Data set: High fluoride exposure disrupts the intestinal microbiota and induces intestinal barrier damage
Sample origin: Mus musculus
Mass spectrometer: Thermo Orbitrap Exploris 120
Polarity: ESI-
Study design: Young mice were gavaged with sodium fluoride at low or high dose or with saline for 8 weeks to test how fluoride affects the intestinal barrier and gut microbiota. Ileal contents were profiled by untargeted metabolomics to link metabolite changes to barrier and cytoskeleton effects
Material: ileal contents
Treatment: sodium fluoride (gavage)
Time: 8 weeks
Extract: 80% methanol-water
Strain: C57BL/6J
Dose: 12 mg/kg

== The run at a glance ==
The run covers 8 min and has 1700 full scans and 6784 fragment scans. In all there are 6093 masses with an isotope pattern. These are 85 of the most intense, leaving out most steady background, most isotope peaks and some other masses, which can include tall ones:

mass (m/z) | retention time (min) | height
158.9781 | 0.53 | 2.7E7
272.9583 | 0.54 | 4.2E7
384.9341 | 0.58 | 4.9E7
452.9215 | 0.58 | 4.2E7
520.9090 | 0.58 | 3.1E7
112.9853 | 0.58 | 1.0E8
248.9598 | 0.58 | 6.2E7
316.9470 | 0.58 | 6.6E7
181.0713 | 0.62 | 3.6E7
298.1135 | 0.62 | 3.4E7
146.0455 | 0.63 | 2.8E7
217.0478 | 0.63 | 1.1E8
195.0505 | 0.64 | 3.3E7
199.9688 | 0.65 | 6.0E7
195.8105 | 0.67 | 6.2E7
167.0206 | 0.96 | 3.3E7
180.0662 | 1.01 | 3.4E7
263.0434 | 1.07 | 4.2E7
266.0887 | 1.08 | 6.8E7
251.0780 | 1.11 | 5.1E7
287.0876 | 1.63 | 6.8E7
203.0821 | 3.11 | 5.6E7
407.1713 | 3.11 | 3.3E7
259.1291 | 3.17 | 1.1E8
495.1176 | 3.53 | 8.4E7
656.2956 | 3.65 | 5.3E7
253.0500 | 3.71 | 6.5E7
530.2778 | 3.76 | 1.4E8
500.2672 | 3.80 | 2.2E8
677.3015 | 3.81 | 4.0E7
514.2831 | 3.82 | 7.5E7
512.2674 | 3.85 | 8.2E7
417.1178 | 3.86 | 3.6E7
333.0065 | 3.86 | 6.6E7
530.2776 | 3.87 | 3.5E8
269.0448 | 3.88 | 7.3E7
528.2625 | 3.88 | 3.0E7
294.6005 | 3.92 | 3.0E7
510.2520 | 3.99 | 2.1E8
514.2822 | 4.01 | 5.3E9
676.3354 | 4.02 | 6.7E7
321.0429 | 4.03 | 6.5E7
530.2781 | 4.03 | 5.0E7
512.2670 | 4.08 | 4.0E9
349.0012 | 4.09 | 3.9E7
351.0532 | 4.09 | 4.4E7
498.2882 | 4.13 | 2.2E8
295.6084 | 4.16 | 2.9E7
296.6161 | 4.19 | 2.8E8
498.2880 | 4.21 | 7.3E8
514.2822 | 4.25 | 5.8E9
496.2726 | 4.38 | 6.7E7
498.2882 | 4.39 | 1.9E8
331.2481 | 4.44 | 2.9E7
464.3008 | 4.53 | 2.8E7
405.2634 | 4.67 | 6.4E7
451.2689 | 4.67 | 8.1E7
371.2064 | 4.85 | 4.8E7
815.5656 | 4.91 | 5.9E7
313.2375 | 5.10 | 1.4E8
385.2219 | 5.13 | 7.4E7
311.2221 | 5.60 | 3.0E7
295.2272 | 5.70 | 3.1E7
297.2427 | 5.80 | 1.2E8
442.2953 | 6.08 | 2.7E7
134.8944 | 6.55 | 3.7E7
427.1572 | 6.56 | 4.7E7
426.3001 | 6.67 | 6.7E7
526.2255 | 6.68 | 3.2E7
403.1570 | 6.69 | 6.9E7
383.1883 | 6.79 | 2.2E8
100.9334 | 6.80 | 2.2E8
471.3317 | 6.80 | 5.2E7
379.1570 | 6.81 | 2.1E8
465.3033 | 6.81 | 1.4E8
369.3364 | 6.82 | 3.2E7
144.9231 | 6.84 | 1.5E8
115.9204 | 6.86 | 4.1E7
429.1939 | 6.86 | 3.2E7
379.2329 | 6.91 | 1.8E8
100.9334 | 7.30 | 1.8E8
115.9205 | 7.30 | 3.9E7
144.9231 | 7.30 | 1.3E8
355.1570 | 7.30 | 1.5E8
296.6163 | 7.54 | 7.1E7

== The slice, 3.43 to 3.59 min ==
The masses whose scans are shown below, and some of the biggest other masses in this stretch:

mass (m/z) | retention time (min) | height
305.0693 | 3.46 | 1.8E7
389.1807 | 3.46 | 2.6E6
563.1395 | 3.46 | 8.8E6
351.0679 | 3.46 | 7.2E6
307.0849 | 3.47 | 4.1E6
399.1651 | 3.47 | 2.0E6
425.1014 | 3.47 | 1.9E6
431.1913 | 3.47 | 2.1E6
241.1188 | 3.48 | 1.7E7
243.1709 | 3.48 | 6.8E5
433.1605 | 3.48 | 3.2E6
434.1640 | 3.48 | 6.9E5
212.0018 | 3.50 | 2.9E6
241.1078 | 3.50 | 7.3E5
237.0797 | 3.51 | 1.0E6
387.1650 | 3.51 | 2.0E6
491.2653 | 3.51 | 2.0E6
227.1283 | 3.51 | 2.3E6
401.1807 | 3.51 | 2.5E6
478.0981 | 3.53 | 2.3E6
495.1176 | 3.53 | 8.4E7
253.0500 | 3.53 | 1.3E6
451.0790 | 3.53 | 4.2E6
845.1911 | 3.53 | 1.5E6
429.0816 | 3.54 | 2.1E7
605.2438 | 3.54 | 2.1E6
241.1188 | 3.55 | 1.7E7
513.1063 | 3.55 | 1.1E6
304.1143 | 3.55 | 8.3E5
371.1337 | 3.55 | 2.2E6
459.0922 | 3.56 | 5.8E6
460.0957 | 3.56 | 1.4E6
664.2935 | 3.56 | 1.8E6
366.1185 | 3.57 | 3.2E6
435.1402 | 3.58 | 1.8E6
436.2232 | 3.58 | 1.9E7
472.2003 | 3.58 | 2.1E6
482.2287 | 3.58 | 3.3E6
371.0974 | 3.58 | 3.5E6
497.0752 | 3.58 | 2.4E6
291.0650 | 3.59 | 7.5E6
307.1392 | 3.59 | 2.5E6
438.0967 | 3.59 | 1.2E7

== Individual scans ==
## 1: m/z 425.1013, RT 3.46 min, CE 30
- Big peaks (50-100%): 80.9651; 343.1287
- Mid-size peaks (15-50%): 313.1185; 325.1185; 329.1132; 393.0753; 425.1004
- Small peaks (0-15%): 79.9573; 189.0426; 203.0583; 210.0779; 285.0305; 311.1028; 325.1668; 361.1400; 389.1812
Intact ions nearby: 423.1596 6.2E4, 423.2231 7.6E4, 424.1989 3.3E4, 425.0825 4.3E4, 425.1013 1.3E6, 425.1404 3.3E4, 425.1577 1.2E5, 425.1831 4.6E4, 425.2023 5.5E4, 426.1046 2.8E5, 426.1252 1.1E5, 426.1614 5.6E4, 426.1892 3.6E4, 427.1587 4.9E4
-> Likely formula C18H22N2O8S ([M-H]-, ion C18H21N2O8S-).
Fragment ions: 425.1004 C18H21N2O8S- (precursor); 393.0753 C17H17N2O7S- loss of CH4O; 343.1287 C18H19N2O5- loss of H2O3S; 329.1132 C17H17N2O5- loss of CH4O3S; 325.1185 C18H17N2O4-; 313.1185 C17H17N2O4- loss of CH4O4S; 311.1028 C17H15N2O4-; 285.0305 C11H11NO6S-•; 203.0583 C11H9NO3-•; 80.9651 HO3S-

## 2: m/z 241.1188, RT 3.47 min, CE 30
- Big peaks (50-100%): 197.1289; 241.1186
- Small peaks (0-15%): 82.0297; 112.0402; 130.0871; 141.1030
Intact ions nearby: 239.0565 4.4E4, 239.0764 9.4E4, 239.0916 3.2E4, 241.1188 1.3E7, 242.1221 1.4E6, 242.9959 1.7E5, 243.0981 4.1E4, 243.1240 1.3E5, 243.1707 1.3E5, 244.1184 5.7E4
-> Composition C11H17N2O4-; not identified further. Likely class: Carboxylic acids and derivatives.
Fragment ions: 241.1186 C11H17N2O4- (precursor); 197.1289 C10H17N2O2- loss of CO2; 141.1030 C7H13N2O- loss of C4H4O3; 112.0402 C5H6NO2- loss of C6H11NO2; 82.0297 C4H4NO- loss of C7H13NO3

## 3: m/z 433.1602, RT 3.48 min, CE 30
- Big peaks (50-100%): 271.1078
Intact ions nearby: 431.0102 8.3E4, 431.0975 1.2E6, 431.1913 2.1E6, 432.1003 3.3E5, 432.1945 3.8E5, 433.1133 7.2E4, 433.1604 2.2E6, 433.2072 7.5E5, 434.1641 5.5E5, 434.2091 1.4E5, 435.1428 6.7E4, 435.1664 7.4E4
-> Tentative composition C21H25N2O8-.
Fragment ions: 271.1078 C15H15N2O3- loss of C6H10O5

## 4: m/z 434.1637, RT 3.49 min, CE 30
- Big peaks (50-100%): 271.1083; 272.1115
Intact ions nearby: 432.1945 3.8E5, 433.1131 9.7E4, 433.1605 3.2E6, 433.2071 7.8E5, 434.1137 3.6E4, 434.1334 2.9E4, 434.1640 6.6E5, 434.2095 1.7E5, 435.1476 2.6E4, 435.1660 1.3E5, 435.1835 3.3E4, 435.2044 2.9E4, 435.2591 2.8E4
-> Neutral losses: C6H10O5 to 272.1115. Formula candidates: C22H28NO6S-, score 0.33.

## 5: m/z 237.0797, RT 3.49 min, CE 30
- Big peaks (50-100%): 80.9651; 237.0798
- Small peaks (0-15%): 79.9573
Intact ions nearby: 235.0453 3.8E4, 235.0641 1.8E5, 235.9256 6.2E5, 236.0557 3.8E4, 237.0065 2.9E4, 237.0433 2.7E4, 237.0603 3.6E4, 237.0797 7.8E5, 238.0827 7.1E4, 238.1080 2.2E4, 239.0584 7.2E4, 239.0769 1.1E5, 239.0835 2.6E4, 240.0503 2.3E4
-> Likely formula C9H18O5S ([M-H]-, ion C9H17O5S-).
Fragment ions: 237.0798 C9H17O5S- (precursor); 80.9651 HO3S- loss of C9H16O2
Candidates for C9H18O5S [M-H]-, with the chance of each: CCCCCCOC(=O)CCS(=O)(=O)O (in silico) 0.05; 1-hydroxy-3-oxononane-1-sulfonic acid, CCCCCCC(=O)CC(O)S(=O)(=O)O 0.04; CCCCCCC(CC(=O)O)S(=O)(=O)O (in silico) 0.03; other 0.88

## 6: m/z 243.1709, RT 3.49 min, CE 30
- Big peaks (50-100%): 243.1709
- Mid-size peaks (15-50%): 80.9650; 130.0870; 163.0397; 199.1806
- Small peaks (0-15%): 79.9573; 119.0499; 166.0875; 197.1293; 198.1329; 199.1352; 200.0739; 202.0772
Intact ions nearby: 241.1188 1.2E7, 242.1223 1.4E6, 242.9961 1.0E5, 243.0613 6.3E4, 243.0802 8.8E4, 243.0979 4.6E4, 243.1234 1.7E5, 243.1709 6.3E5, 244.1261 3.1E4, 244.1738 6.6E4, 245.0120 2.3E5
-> Likely formula C12H24N2O3 ([M-H]-, ion C12H23N2O3-).

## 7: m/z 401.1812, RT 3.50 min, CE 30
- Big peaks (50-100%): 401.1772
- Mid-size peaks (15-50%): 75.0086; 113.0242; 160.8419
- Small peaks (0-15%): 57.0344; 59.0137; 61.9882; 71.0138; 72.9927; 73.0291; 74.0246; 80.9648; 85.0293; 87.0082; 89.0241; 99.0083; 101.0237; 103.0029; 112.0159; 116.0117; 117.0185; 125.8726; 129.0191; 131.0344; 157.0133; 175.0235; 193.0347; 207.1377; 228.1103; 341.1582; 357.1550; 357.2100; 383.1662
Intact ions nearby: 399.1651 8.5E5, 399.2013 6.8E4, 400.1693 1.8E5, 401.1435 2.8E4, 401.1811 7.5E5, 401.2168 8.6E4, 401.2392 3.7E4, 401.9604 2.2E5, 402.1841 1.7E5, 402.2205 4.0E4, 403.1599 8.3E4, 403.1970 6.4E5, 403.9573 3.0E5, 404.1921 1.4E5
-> Unassigned.

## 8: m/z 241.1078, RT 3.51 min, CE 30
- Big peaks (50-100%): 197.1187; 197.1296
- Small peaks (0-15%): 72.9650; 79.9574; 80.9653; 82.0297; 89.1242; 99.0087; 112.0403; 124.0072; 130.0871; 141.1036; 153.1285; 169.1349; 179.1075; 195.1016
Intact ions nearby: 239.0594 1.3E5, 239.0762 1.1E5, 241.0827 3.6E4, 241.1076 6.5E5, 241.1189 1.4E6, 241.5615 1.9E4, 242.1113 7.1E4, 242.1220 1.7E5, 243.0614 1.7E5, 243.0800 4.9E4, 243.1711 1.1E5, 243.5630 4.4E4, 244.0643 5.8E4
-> Composition C12H17O5-; not identified further. A better scan would help confirm this. The spectrum may be mixed.

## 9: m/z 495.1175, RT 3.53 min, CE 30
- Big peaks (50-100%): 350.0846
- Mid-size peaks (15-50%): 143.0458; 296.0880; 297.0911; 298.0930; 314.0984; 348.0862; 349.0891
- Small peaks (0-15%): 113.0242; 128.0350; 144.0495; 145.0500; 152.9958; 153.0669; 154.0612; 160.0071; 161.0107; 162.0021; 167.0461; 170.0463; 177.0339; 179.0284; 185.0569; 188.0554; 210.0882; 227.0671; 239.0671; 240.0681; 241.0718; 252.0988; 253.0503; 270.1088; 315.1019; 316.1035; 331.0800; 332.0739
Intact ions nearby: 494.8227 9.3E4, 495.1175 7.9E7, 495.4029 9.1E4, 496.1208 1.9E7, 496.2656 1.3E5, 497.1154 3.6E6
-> Unknown.

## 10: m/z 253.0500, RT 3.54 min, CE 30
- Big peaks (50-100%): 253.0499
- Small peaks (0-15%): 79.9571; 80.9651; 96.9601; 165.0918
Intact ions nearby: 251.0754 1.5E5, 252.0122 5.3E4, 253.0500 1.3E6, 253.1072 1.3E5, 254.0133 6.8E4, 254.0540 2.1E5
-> Likely inorganic or metal-containing ion.

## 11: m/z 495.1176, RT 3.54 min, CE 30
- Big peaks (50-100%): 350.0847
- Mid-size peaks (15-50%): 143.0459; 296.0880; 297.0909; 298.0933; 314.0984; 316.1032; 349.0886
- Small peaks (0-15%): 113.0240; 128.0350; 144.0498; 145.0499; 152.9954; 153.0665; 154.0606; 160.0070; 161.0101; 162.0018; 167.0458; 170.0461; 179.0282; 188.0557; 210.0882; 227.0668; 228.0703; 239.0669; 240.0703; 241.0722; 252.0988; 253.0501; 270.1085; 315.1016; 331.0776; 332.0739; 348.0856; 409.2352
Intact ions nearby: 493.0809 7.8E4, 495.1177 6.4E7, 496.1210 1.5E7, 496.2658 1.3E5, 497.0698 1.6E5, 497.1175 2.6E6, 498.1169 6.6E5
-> Unknown.

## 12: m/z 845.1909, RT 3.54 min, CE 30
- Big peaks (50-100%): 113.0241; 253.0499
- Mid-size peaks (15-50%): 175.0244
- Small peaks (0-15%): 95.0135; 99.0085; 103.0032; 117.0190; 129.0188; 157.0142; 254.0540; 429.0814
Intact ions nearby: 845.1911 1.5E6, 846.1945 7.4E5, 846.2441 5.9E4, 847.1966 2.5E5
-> Unknown.

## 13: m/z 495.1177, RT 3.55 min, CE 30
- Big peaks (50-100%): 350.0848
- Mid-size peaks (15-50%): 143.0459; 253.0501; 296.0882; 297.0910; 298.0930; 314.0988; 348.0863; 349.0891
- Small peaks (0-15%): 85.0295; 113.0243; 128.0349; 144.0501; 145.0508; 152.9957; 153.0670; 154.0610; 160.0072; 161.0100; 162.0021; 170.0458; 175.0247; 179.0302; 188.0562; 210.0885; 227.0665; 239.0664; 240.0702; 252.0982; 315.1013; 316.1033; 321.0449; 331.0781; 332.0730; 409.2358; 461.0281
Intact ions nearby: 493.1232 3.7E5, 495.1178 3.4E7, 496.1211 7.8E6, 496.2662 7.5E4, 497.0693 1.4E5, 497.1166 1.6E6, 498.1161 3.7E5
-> Unknown.

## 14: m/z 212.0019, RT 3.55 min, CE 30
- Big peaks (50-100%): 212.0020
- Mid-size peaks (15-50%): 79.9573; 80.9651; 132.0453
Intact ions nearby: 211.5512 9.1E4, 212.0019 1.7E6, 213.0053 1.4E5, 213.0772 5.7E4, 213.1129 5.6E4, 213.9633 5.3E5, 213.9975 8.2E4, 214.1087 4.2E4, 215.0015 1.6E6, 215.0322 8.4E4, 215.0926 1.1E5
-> Tentatively Indoxyl sulfate, O=S(=O)(O)Oc1c[nH]c2ccccc12 (C8H7NO4S, [M-H]-).
Fragment ions: 212.0020 C8H6NO4S- (precursor); 132.0453 C8H6NO- loss of SO3; 80.9651 HO3S- loss of C8H5NO
Candidates for C8H7NO4S [M-H]-, with the chance of each: Indoxyl sulfate, O=S(=O)(O)Oc1c[nH]c2ccccc12 0.65; O=S(=O)(O)Oc1ccc2[nH]ccc2c1 (in silico) 0.03; other 0.32

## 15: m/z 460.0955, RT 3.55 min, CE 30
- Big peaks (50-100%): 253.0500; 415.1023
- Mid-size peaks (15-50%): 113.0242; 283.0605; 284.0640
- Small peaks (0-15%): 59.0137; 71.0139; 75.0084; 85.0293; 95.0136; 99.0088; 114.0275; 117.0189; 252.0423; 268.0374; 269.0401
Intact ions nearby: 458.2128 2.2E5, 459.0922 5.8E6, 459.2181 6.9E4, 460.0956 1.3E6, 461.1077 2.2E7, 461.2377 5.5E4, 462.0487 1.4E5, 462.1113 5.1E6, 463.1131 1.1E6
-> Likely formula C22H20O11 ([M-H]-, ion C22H19O11-). Likely class: Flavonoids. The selected precursor is its M+1 isotope peak.

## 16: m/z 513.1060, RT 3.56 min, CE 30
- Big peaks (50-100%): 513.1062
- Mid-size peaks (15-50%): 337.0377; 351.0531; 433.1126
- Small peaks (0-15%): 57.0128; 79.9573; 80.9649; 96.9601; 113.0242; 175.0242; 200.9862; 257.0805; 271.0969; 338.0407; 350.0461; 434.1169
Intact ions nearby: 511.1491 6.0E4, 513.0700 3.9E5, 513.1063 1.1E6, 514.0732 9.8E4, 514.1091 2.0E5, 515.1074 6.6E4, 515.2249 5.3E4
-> Neutral losses: C6H10O5 to 351.0531.

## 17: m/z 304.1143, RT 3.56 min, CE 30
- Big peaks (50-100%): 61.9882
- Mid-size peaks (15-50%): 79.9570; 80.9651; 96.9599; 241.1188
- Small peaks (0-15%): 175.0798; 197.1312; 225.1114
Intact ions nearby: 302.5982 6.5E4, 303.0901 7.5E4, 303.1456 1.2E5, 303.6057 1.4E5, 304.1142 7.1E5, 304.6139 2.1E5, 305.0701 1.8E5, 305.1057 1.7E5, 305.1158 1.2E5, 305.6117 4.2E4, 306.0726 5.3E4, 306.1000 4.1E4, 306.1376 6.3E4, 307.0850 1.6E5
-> Formula candidates: C11H18N3O7-, score 0.35.

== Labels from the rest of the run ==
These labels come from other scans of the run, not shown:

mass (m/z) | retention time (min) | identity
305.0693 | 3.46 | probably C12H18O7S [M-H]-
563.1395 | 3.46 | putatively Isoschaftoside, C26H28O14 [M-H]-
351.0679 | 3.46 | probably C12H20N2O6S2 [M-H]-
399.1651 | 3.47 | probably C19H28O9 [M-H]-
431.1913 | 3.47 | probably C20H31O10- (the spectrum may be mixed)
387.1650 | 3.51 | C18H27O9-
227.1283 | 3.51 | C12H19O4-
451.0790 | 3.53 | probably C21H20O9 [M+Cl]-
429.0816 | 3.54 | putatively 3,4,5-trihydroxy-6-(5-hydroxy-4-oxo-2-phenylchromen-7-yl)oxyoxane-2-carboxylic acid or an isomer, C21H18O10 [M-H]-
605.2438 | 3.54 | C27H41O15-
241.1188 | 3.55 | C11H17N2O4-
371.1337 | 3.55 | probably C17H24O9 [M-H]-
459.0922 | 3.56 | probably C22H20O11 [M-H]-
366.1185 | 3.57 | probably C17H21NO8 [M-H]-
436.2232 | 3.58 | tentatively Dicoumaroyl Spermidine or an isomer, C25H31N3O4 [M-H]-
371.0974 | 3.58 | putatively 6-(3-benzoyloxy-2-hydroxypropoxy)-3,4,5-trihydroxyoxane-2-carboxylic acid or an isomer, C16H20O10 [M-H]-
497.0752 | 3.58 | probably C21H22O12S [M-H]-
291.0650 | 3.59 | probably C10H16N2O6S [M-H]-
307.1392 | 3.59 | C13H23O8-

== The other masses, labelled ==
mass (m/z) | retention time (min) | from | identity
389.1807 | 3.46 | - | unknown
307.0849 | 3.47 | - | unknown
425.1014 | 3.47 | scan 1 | probably C18H22N2O8S [M-H]-
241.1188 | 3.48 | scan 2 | C11H17N2O4-
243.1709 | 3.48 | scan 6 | probably C12H24N2O3 [M-H]-
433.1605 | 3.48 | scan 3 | tentatively C21H25N2O8-
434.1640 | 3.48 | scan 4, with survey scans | probably an isotope peak of 433.1605
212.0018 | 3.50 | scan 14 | tentatively Indoxyl sulfate, C8H7NO4S [M-H]-
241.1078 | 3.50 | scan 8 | probably C12H17O5- (the spectrum may be mixed)
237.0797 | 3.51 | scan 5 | probably C9H18O5S [M-H]-
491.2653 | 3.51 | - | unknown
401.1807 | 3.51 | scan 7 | unknown
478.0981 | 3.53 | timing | probably [M+NO3]- of the molecule that gives 451.0790 (C21H20O9)
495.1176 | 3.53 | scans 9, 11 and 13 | unknown
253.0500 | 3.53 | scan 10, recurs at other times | probably an inorganic or metal-containing ion (perhaps background, or a peak's tail)
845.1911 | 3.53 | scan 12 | unknown
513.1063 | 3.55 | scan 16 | unknown
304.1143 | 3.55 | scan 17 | unknown
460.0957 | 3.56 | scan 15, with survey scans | probably an isotope peak of 459.0922
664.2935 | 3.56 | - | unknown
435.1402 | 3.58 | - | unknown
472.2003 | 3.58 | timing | probably [M+Cl]- of the molecule that gives 436.2232 (tentatively Dicoumaroyl Spermidine or an isomer)
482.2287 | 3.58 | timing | probably [M+HCOO]- of the molecule that gives 436.2232 (tentatively Dicoumaroyl Spermidine or an isomer)
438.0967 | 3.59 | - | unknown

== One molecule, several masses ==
- At 3.53 min, 2 masses probably come from one molecule, C21H20O9: 451.0790 [M+Cl]- and 478.0981 [M+NO3]-.
- At 3.58 min, 3 masses probably come from one molecule, tentatively Dicoumaroyl Spermidine or an isomer (C25H31N3O4): 436.2232 [M-H]-, 482.2287 [M+HCOO]- and 472.2003 [M+Cl]-.